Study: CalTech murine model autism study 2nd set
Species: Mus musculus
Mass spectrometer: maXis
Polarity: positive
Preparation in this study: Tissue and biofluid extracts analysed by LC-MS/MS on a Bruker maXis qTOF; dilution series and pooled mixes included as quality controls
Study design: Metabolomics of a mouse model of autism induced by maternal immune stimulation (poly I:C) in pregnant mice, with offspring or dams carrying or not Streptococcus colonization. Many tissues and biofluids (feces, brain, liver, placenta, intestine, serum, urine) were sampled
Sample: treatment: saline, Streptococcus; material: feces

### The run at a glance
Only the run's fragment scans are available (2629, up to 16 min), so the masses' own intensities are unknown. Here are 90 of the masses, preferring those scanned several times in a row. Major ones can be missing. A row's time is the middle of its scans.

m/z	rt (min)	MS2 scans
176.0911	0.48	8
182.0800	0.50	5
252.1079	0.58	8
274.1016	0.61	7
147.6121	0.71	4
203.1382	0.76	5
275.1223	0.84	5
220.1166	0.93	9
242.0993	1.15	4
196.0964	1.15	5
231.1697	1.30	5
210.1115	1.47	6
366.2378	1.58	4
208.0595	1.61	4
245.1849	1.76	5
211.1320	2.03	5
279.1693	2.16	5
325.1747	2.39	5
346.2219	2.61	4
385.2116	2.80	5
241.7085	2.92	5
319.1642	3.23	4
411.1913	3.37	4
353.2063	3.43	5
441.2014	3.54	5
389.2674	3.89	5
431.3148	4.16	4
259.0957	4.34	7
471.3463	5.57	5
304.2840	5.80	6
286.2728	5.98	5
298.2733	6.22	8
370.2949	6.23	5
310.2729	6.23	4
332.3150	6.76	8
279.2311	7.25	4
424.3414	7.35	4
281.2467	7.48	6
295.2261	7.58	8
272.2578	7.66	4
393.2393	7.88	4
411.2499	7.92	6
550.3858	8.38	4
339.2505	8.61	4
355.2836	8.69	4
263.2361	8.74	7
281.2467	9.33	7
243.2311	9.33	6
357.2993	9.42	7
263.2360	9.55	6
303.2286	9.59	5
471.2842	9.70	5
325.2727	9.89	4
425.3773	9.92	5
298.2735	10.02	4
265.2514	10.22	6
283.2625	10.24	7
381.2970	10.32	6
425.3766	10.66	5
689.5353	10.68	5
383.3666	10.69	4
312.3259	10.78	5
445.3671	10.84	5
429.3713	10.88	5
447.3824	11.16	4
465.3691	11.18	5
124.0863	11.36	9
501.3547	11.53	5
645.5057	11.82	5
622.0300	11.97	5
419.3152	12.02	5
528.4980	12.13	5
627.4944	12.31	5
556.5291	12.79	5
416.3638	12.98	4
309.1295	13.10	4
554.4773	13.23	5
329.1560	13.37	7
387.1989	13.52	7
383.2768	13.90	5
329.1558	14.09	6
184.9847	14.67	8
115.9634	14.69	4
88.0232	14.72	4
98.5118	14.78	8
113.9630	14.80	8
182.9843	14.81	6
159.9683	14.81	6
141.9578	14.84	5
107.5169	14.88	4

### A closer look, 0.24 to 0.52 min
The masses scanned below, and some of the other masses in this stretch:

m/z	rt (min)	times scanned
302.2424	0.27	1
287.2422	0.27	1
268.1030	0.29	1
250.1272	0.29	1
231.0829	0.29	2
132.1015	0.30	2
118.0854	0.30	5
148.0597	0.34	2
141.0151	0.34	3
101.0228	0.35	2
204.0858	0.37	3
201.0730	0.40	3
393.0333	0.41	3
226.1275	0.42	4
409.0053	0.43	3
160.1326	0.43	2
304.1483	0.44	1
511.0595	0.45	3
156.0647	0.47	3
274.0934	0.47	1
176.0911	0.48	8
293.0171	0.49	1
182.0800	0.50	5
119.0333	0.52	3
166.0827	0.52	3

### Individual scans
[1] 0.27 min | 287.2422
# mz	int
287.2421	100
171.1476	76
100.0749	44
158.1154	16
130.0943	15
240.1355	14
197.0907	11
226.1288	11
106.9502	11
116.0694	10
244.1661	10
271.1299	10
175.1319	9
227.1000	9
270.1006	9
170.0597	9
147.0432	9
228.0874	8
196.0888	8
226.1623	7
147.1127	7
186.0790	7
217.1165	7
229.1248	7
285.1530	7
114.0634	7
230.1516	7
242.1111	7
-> Tentatively N1,N12-Diacetylspermine, CC(=O)NCCCNCCCCNCCCNC(C)=O (C14H30N4O2, [M+H]+). A better scan would help confirm this.
Possible structures for C14H30N4O2 [M+H]+ (probability):
  N1,N12-Diacetylspermine, CC(=O)NCCCNCCCCNCCCNC(C)=O 0.57
  something else 0.43

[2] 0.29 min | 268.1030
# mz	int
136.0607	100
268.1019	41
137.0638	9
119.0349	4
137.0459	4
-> C10H13N5O4, seen as [M+H]+; assigned to Adenosine, Nc1ncnc2c1ncn2C1OC(CO)C(O)C1O. Likely class: Purine nucleosides.
Possible structures for C10H13N5O4 [M+H]+ (probability):
  Adenosine, Nc1ncnc2c1ncn2C1OC(CO)C(O)C1O 0.91
  something else 0.09

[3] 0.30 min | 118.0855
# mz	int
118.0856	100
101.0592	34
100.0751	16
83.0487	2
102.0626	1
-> Composition C5H12NO2+; not identified further.

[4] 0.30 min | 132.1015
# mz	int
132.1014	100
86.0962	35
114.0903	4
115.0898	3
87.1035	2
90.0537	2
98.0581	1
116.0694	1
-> C6H14NO2+; most likely C6H13NO2 as [M+H]+. No structure assigned. Likely class: Carboxylic acids and derivatives.
Possible structures for C6H13NO2 [M+H]+ (probability):
  2-(propylamino)propanoic acid, CCCNC(C)C(=O)O 0.10
  Leucine, CC(C)CC(N)C(=O)O 0.09
  something else 0.81

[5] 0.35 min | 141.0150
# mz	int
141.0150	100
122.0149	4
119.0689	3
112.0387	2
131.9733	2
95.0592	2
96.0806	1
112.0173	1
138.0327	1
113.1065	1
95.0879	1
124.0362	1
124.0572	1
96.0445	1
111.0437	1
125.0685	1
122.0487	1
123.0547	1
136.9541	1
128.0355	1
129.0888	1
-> No confident formula. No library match.

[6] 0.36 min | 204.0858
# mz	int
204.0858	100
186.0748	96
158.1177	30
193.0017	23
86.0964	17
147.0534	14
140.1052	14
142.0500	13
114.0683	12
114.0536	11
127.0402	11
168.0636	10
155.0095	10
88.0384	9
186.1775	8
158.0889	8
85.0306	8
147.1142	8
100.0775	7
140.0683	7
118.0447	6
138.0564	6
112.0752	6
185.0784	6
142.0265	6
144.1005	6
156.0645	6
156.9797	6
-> Composition C8H14NO5+; not identified further.

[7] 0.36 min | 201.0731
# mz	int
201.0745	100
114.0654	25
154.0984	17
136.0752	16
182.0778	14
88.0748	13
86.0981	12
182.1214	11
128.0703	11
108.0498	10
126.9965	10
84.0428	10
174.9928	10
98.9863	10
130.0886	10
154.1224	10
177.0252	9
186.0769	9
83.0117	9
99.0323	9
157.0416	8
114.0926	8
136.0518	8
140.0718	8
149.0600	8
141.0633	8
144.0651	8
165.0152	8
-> Small ions: 144.0651 C6H10NO3+, 136.0752 C8H10NO+, 128.0703 C6H10NO2+, 83.0117 C4H3O2+. Possible markers: 136.0752 (tyrosine immonium). No confident formula. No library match.

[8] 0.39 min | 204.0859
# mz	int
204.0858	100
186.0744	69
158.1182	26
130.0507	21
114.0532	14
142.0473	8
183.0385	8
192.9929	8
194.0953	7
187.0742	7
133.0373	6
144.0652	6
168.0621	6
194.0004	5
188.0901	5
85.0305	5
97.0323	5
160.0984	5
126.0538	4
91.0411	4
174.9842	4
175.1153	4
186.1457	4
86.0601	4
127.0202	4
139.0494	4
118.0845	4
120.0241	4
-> Losses from the precursor: H2O to 186.0744. Peaks explained: 186.0744 C8H12NO4+, 144.0652 C6H10NO3+, 126.0538 C6H8NO2+. Composition C8H14NO5+; not identified further.

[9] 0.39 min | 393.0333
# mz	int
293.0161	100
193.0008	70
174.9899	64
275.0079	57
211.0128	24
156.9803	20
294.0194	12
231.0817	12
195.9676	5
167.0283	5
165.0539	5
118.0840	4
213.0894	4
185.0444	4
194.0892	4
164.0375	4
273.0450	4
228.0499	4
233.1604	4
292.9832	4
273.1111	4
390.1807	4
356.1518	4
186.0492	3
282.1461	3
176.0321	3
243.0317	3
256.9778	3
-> Likely metal adduct ion.

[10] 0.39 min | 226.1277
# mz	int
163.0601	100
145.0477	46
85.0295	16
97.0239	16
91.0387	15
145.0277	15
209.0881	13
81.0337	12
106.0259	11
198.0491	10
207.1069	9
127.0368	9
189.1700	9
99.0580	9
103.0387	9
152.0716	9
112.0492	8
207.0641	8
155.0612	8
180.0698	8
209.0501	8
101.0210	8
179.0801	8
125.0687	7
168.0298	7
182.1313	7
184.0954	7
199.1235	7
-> C8H20NO6+; most likely C8H16O6 as [M+NH4]+. No structure assigned.
Possible structures for C8H16O6 [M+NH4]+ (probability):
  Eleutheroside C, CCOC1OC(CO)C(O)C(O)C1O 0.48
  something else 0.52

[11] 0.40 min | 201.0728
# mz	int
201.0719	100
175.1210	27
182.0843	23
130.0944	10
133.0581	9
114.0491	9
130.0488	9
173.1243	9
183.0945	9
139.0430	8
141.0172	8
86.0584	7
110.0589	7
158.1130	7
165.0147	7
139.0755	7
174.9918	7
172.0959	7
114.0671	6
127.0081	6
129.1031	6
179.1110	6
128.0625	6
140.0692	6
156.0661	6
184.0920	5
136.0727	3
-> Small ions: 130.0488 C5H8NO3+. No confident formula. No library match.

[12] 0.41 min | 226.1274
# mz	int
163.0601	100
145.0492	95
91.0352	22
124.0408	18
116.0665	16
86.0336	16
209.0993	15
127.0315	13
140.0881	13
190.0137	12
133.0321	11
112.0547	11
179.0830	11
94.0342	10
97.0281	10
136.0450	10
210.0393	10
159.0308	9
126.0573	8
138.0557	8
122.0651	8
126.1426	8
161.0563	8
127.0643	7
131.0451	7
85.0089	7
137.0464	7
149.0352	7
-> Assigned product ions: 163.0601 C6H11O5+, 145.0492 C6H9O4+, 97.0281 C5H5O2+. Tentatively Eleutheroside C, CCOC1OC(CO)C(O)C(O)C1O or a related isomer (C8H16O6, [M+NH4]+).

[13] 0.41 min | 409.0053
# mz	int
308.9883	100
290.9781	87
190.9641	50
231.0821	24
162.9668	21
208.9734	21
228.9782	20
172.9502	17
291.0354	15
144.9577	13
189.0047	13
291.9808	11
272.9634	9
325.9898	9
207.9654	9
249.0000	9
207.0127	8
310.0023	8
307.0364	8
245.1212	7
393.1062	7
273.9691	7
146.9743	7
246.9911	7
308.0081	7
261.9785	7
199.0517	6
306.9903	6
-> Likely inorganic or metal-containing ion.

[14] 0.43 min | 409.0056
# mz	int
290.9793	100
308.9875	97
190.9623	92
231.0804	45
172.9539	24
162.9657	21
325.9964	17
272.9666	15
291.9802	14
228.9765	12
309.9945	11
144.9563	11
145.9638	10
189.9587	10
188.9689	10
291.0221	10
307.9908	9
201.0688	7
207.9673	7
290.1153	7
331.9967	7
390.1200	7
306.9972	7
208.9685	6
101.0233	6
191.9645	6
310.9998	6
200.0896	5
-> Likely inorganic or metal-containing ion.

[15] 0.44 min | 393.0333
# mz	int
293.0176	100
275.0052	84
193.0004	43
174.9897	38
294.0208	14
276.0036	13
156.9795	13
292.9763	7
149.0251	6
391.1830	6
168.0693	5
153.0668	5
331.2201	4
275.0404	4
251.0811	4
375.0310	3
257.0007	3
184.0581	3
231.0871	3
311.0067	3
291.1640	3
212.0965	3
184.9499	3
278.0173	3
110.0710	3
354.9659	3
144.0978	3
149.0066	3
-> Likely metal adduct ion.

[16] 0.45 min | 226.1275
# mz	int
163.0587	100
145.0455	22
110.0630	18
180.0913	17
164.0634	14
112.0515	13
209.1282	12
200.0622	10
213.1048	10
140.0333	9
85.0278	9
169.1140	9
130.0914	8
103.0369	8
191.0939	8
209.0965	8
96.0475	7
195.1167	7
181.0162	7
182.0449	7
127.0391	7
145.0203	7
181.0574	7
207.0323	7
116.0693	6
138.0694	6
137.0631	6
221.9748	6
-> Tentatively Eleutheroside C, CCOC1OC(CO)C(O)C(O)C1O or a related isomer (C8H16O6, [M+NH4]+).

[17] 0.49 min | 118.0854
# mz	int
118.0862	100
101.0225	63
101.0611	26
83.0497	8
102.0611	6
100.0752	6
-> Best ion formula, uncertain: C5H12NO2+. A better scan would help confirm this.

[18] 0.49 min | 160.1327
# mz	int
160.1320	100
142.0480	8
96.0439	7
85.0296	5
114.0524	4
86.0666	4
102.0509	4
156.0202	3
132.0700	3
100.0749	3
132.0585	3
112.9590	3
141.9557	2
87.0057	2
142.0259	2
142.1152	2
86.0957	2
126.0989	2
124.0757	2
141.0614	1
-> Fragments: 100.0749 C5H10NO+, 86.0957 C5H12N+. Best ion formula, uncertain: C8H18NO2+.

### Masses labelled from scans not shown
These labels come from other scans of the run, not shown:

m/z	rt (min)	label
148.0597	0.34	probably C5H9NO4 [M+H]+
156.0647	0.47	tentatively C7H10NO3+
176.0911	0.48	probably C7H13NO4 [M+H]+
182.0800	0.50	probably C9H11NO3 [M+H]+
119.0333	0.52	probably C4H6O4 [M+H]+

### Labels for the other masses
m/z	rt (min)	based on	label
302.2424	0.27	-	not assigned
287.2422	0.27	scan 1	tentatively N1,N12-Diacetylspermine, C14H30N4O2 [M+H]+
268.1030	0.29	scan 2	Adenosine, C10H13N5O4 [M+H]+
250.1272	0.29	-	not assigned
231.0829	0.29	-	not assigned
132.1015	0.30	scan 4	probably C6H13NO2 [M+H]+
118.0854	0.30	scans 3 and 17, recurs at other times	C5H12NO2+ (perhaps background, or a peak's tail)
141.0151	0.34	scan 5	not assigned
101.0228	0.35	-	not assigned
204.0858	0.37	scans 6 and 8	C8H14NO5+
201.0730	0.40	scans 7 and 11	not assigned
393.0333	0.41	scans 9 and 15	probably a metal adduct ion
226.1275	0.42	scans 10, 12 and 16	tentatively Eleutheroside C or an isomer, C8H16O6 [M+NH4]+
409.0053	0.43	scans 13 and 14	probably an inorganic or metal-containing ion
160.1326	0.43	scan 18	tentatively C8H18NO2+
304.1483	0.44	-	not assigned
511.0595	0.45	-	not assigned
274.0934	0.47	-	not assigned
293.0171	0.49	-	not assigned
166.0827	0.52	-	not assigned